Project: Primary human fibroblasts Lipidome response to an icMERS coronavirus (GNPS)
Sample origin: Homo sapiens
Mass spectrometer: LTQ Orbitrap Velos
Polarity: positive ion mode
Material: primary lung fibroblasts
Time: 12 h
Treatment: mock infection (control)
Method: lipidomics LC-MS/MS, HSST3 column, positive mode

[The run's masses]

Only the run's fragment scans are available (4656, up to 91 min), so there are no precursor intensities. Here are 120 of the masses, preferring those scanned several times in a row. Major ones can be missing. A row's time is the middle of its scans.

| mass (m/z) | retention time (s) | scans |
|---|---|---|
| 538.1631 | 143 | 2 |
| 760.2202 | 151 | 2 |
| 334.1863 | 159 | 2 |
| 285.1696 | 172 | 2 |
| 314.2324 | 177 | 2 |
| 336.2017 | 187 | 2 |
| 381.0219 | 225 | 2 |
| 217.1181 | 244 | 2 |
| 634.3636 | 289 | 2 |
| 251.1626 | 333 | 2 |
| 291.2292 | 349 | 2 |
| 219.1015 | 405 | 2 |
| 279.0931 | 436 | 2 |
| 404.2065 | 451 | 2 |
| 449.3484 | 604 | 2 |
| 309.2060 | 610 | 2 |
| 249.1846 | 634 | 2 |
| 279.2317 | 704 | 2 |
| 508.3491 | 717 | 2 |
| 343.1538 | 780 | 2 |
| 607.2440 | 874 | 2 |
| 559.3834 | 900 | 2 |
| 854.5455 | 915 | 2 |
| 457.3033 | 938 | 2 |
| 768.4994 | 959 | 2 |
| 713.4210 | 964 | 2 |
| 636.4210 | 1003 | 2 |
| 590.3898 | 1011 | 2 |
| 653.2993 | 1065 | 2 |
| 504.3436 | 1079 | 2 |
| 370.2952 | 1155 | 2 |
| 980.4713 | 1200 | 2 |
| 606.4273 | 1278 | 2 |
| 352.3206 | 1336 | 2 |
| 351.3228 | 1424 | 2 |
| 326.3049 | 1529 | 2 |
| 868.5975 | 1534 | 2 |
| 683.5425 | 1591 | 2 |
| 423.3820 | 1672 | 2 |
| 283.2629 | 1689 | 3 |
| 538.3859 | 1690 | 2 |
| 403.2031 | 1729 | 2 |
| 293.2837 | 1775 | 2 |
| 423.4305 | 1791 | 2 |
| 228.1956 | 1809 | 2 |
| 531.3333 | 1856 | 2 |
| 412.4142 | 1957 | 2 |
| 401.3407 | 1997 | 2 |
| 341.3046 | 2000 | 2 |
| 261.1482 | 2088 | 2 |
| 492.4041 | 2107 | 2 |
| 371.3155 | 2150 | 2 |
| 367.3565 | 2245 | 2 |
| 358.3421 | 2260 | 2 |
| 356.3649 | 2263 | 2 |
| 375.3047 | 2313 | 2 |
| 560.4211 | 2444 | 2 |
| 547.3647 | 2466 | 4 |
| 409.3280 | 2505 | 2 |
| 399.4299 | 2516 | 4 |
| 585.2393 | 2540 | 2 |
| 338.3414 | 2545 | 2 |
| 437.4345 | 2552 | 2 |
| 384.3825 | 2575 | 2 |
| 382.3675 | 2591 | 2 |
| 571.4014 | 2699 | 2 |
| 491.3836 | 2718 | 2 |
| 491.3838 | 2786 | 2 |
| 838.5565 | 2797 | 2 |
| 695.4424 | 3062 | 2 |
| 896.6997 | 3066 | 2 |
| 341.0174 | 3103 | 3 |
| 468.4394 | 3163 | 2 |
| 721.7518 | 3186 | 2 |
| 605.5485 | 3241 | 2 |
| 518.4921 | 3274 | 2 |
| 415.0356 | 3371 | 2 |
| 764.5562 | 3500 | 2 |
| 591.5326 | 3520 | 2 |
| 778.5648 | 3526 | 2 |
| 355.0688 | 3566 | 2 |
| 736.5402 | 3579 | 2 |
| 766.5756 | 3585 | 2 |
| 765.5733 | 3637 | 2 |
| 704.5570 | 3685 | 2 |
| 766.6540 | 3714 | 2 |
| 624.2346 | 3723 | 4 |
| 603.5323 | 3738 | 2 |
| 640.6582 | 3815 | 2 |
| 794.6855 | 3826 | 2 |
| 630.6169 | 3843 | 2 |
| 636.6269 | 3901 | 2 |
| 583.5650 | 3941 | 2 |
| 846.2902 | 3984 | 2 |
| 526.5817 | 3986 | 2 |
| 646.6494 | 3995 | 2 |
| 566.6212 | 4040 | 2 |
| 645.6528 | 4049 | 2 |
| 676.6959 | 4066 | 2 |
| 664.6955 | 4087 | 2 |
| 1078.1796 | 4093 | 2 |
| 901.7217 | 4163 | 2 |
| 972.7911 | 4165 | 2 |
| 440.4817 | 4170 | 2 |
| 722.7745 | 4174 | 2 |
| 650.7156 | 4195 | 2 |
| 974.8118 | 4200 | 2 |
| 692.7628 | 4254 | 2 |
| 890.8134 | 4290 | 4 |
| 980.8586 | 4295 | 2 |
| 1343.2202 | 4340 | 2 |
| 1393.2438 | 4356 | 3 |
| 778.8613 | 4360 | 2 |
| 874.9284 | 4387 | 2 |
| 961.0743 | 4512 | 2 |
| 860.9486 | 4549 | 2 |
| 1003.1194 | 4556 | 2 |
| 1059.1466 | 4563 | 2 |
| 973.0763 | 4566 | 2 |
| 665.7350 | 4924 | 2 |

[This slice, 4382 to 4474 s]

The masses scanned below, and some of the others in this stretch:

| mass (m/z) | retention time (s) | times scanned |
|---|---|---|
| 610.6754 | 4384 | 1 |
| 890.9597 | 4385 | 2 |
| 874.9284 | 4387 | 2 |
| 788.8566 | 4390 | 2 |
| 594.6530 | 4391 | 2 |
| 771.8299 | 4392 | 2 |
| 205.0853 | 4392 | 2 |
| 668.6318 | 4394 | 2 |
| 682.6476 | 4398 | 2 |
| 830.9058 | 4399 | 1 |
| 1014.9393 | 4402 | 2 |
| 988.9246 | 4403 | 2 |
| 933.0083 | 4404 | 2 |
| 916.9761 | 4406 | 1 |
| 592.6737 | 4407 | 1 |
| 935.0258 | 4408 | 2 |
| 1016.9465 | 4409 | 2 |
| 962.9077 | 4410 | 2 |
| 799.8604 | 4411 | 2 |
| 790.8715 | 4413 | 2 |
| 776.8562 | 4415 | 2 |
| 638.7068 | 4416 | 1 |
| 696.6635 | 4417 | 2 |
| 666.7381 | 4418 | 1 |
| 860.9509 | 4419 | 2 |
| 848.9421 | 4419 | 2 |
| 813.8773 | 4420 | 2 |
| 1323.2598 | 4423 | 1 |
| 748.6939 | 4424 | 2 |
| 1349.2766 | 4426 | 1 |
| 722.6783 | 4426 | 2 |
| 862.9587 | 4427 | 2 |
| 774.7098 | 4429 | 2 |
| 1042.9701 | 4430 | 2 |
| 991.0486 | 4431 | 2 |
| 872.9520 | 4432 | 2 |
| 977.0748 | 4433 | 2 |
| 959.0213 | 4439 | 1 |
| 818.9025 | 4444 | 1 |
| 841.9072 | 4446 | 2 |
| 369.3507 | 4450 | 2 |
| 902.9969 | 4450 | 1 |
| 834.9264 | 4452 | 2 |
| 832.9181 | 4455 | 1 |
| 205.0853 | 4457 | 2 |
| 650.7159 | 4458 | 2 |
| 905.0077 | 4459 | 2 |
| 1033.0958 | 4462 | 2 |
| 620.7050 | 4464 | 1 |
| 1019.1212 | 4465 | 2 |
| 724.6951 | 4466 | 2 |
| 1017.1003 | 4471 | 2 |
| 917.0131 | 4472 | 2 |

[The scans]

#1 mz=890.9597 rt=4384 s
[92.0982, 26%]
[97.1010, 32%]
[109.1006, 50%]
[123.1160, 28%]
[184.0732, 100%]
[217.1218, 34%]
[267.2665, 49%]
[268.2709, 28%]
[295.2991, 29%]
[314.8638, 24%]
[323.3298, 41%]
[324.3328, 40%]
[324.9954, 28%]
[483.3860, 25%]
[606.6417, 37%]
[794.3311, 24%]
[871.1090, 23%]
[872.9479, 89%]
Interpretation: Precursor loses H2O to 872.9479. Small ions: 109.1006 C8H13+, 97.1010 C7H13+.

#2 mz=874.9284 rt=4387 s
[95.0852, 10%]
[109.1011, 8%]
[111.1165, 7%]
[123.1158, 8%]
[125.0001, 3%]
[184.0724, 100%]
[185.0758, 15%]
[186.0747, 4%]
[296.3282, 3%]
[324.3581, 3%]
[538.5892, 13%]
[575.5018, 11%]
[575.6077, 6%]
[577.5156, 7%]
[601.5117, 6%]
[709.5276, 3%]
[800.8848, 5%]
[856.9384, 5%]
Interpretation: Small ions: 111.1165 C8H15+, 109.1011 C8H13+, 95.0852 C7H11+.

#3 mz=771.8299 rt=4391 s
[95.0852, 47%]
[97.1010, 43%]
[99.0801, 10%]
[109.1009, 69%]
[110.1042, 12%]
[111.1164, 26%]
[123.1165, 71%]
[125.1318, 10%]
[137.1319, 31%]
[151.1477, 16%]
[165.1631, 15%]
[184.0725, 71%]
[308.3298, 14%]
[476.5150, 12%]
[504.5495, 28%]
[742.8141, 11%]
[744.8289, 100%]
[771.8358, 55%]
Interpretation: Small ions: 165.1631 C12H21+, 151.1477 C11H19+, 137.1319 C10H17+, 125.1318 C9H17+, 123.1165 C9H15+, 111.1164 C8H15+, 109.1009 C8H13+, 97.1010 C7H13+, 95.0852 C7H11+.

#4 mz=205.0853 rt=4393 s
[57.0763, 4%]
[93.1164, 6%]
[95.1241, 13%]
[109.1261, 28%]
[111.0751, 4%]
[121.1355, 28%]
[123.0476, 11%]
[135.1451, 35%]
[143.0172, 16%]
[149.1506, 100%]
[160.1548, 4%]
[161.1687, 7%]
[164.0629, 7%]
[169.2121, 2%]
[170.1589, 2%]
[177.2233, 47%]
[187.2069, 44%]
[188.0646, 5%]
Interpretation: Composition C12H13O3+; not identified further. A better scan would help confirm this. Some main peaks are unassigned, so the spectrum may be mixed.

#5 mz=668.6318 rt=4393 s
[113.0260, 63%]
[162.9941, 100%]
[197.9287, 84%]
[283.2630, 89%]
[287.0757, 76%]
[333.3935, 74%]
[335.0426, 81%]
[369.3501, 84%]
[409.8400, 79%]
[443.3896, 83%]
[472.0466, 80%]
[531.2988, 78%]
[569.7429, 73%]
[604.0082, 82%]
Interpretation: Tentative composition C45H82NO2+.

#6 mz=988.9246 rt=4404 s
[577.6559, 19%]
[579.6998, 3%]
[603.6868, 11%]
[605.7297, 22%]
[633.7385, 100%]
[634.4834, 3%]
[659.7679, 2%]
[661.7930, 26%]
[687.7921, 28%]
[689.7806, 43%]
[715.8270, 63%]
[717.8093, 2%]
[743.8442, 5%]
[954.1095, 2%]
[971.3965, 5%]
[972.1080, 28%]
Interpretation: Tentative composition C63H122NO6+.

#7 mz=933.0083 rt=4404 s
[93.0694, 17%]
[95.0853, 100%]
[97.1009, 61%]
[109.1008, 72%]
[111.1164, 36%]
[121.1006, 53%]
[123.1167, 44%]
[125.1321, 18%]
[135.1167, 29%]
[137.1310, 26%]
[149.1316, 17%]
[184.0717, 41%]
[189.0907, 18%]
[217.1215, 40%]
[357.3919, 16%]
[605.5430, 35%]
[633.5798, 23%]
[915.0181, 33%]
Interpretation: Small ions: 135.1167 C10H15+, 125.1321 C9H17+, 123.1167 C9H15+, 121.1006 C9H13+, 111.1164 C8H15+, 109.1008 C8H13+, 97.1009 C7H13+, 95.0853 C7H11+, 93.0694 C7H9+.

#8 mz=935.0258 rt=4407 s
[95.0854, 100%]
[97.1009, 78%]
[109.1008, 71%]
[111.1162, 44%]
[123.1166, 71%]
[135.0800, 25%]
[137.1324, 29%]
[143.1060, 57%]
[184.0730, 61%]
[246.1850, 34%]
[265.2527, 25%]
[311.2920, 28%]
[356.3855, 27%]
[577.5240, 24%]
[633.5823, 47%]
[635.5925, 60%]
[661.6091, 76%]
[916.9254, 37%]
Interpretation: Small ions: 137.1324 C10H17+, 123.1166 C9H15+, 111.1162 C8H15+, 109.1008 C8H13+, 97.1009 C7H13+, 95.0854 C7H11+.

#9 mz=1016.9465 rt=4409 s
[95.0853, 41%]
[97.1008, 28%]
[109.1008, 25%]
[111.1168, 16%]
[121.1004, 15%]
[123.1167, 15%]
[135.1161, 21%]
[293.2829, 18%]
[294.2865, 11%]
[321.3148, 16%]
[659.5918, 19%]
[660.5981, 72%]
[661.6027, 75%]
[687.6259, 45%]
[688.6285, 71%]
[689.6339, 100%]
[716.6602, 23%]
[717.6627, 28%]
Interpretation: Small ions: 135.1161 C10H15+, 123.1167 C9H15+, 121.1004 C9H13+, 111.1168 C8H15+, 109.1008 C8H13+, 97.1008 C7H13+, 95.0853 C7H11+.

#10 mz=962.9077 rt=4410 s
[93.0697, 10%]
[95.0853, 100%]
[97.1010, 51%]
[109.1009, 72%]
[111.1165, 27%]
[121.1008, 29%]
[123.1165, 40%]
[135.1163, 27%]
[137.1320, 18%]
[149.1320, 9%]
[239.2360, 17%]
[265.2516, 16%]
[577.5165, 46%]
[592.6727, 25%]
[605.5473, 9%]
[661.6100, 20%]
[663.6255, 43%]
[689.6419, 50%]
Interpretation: Composition C61H120NO6+; not identified further.
Peak assignments:
689.6419 C45H85O4+
663.6255 C43H83O4+
661.6100 C43H81O4+
605.5473 C39H73O4+
592.6727 C41H86N+
577.5165 C37H69O4+
265.2516 C18H33O+
239.2360 C16H31O+
149.1320 C11H17+
137.1320 C10H17+
135.1163 C10H15+
123.1165 C9H15+
121.1008 C9H13+
111.1165 C8H15+
109.1009 C8H13+
97.1010 C7H13+
95.0853 C7H11+
93.0697 C7H9+

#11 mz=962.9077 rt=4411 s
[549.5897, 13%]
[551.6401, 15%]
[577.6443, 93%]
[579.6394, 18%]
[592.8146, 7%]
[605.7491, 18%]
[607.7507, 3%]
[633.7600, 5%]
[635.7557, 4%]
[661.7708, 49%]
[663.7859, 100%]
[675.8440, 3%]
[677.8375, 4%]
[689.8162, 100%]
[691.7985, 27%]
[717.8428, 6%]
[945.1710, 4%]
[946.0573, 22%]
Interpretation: Tentative composition C61H120NO6+.

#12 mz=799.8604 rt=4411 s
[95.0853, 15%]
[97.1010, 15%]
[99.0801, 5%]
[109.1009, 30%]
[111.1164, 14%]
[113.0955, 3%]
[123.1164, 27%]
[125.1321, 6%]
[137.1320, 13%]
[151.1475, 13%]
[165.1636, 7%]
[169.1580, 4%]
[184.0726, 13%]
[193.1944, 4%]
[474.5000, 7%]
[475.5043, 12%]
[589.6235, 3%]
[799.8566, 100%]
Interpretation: Small ions: 165.1636 C12H21+, 151.1475 C11H19+, 137.1320 C10H17+, 125.1321 C9H17+, 123.1164 C9H15+, 111.1164 C8H15+, 109.1009 C8H13+, 97.1010 C7H13+, 95.0853 C7H11+.

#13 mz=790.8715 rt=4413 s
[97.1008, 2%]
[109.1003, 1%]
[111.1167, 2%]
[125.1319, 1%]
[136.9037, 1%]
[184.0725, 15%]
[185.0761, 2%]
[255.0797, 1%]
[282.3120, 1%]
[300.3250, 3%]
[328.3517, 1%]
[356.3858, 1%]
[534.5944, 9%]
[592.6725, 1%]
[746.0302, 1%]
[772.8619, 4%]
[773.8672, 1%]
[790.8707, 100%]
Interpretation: Precursor loses H2O to 772.8619. Small ions: 125.1319 C9H17+, 111.1167 C8H15+, 97.1008 C7H13+.

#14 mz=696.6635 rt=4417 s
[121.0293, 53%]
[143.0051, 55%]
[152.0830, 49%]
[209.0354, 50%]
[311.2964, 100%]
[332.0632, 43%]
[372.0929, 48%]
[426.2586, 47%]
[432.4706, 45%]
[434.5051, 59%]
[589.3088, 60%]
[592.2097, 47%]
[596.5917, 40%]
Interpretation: Tentative composition C47H86NO2+.

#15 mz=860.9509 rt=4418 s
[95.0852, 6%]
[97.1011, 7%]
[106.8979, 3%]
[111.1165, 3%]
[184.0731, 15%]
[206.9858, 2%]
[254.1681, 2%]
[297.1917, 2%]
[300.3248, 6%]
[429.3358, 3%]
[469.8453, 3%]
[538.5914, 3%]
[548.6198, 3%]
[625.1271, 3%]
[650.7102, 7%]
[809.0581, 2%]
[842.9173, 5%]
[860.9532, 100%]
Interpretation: Small ions: 111.1165 C8H15+, 97.1011 C7H13+, 95.0852 C7H11+.

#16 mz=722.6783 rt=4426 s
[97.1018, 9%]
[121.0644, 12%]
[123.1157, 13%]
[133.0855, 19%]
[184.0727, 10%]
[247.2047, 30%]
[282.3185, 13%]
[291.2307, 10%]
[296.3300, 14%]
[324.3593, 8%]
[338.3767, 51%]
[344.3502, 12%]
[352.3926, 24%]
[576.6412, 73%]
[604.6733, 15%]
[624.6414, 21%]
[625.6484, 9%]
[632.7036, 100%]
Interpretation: Tentative composition C49H88NO2+. A better scan would help confirm this.
Peak assignments:
624.6414 C44H82N+ (C5H6O2 lost)
576.6412 C40H82N+
352.3926 C24H50N+
344.3502 C21H46NO2+
338.3767 C23H48N+
324.3593 C22H46N+
296.3300 C20H42N+
291.2307 C19H31O2+
247.2047 C17H27O+
123.1157 C9H15+
121.0644 C8H9O+
97.1018 C7H13+

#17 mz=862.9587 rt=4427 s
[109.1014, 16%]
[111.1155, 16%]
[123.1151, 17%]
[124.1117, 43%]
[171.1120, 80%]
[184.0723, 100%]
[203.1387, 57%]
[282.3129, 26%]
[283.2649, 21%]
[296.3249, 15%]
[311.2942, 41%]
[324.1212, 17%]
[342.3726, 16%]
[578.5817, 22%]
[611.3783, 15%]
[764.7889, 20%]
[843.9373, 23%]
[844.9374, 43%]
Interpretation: Small ions: 124.1117 C8H14N+, 111.1155 C8H15+, 109.1014 C8H13+.

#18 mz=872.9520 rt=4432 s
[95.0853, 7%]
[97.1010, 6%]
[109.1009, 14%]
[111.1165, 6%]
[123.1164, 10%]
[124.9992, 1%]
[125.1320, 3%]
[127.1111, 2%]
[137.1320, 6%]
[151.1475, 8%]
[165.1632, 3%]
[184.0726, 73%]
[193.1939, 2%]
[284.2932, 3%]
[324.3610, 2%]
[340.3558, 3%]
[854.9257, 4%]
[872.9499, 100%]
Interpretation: Small ions: 151.1475 C11H19+, 137.1320 C10H17+, 123.1164 C9H15+, 111.1165 C8H15+, 109.1009 C8H13+, 97.1010 C7H13+, 95.0853 C7H11+.

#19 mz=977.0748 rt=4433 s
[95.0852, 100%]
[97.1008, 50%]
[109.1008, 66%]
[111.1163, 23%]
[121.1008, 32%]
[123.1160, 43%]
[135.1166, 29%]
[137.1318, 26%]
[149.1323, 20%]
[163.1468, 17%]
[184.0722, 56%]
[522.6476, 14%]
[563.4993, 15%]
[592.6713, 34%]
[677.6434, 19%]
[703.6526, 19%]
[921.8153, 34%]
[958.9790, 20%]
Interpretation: Small ions: 149.1323 C11H17+, 137.1318 C10H17+, 135.1166 C10H15+, 121.1008 C9H13+, 111.1163 C8H15+, 109.1008 C8H13+, 97.1008 C7H13+, 95.0852 C7H11+.

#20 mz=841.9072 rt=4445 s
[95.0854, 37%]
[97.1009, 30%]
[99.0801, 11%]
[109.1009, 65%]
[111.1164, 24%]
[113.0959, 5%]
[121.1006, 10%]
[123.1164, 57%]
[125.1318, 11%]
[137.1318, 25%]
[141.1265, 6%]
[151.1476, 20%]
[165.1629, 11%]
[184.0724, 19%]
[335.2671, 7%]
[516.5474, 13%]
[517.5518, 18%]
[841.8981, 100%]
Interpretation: Small ions: 151.1476 C11H19+, 137.1318 C10H17+, 125.1318 C9H17+, 123.1164 C9H15+, 121.1006 C9H13+, 111.1164 C8H15+, 109.1009 C8H13+, 97.1009 C7H13+, 95.0854 C7H11+.

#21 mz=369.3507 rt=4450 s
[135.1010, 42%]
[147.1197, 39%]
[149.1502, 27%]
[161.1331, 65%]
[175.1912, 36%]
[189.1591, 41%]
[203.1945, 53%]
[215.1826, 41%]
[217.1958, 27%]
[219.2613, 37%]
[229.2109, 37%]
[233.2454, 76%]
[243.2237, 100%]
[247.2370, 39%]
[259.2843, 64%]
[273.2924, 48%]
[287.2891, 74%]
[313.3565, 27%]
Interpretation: Tentative composition C27H45+. A better scan would help confirm this. Some main peaks are unassigned, so the spectrum may be mixed.

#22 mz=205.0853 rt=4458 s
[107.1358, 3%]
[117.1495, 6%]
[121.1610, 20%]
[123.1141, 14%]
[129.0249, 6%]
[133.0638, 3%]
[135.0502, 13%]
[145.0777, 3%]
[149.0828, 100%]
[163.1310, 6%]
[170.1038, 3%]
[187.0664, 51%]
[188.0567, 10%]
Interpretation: Composition C12H13O3+; not identified further. A better scan would help confirm this. Some main peaks are unassigned, so the spectrum may be mixed.

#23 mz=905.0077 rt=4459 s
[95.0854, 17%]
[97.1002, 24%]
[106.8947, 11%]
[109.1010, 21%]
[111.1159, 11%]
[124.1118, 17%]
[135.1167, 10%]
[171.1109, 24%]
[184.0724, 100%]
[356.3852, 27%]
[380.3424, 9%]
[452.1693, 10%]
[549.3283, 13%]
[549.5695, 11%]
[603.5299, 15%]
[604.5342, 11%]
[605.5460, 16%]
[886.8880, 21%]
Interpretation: Small ions: 135.1167 C10H15+, 124.1118 C8H14N+, 111.1159 C8H15+, 109.1010 C8H13+, 97.1002 C7H13+, 95.0854 C7H11+.

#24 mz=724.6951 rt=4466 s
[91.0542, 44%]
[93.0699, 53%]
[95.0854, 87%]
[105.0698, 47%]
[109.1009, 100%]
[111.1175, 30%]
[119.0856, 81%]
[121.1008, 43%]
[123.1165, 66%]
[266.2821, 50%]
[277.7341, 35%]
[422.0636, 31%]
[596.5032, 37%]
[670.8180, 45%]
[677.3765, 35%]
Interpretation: Tentative composition C49H90NO2+.
Peak assignments:
266.2821 C18H36N+
123.1165 C9H15+
121.1008 C9H13+
119.0856 C9H11+
111.1175 C8H15+
109.1009 C8H13+
105.0698 C8H9+
95.0854 C7H11+
93.0699 C7H9+
91.0542 C7H7+

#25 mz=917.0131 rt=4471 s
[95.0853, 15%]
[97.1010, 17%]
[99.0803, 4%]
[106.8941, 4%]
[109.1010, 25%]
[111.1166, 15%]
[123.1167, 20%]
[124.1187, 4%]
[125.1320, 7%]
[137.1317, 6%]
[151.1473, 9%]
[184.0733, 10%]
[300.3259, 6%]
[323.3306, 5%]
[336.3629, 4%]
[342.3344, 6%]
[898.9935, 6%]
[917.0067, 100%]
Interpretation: Small ions: 151.1473 C11H19+, 137.1317 C10H17+, 125.1320 C9H17+, 123.1167 C9H15+, 111.1166 C8H15+, 109.1010 C8H13+, 97.1010 C7H13+, 95.0853 C7H11+.

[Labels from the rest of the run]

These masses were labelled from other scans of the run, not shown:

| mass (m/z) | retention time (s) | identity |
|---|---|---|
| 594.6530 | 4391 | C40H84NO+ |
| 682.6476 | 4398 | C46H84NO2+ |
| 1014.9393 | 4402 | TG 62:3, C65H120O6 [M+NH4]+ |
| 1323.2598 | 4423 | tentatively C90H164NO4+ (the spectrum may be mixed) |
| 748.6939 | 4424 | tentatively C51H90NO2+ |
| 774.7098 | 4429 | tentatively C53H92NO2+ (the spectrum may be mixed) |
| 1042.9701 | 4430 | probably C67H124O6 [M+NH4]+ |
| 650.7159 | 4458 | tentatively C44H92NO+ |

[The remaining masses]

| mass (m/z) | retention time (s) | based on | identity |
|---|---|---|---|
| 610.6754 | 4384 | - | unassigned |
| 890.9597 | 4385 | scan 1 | unassigned |
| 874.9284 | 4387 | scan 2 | unassigned |
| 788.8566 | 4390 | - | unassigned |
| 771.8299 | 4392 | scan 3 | unassigned |
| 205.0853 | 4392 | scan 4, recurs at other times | probably C12H13O3+ (the spectrum may be mixed) (perhaps background, or a peak's tail) |
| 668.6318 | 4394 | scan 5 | tentatively C45H82NO2+ |
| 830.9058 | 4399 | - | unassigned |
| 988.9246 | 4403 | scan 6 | tentatively C63H122NO6+ |
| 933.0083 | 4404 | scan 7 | unassigned |
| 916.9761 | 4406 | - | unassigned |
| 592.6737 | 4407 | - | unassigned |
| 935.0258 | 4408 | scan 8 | unassigned |
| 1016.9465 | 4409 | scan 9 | unassigned |
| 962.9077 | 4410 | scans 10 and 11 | C61H120NO6+ |
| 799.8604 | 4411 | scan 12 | unassigned |
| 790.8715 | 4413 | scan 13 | unassigned |
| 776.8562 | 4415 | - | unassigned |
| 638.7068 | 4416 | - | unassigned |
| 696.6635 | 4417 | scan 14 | tentatively C47H86NO2+ |
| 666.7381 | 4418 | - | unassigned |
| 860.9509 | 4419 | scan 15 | unassigned |
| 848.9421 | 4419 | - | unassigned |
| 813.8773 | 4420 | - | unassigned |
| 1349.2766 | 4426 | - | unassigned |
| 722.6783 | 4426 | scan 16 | tentatively C49H88NO2+ |
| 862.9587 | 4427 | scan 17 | unassigned |
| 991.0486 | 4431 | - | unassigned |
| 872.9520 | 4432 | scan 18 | unassigned |
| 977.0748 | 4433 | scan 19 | unassigned |
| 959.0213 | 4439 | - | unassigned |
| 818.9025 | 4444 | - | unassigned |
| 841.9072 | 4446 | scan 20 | unassigned |
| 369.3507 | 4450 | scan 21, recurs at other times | tentatively C27H45+ (the spectrum may be mixed) (perhaps background, or a peak's tail) |
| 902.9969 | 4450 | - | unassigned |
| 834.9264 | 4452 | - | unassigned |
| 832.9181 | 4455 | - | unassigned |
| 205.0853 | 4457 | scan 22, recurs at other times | probably C12H13O3+ (the spectrum may be mixed) (perhaps background, or a peak's tail) |
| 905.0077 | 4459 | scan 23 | unassigned |
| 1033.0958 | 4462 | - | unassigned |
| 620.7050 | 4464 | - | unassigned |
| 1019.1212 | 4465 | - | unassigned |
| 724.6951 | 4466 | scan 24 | tentatively C49H90NO2+ |
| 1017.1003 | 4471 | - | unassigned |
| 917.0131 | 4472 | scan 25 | unassigned |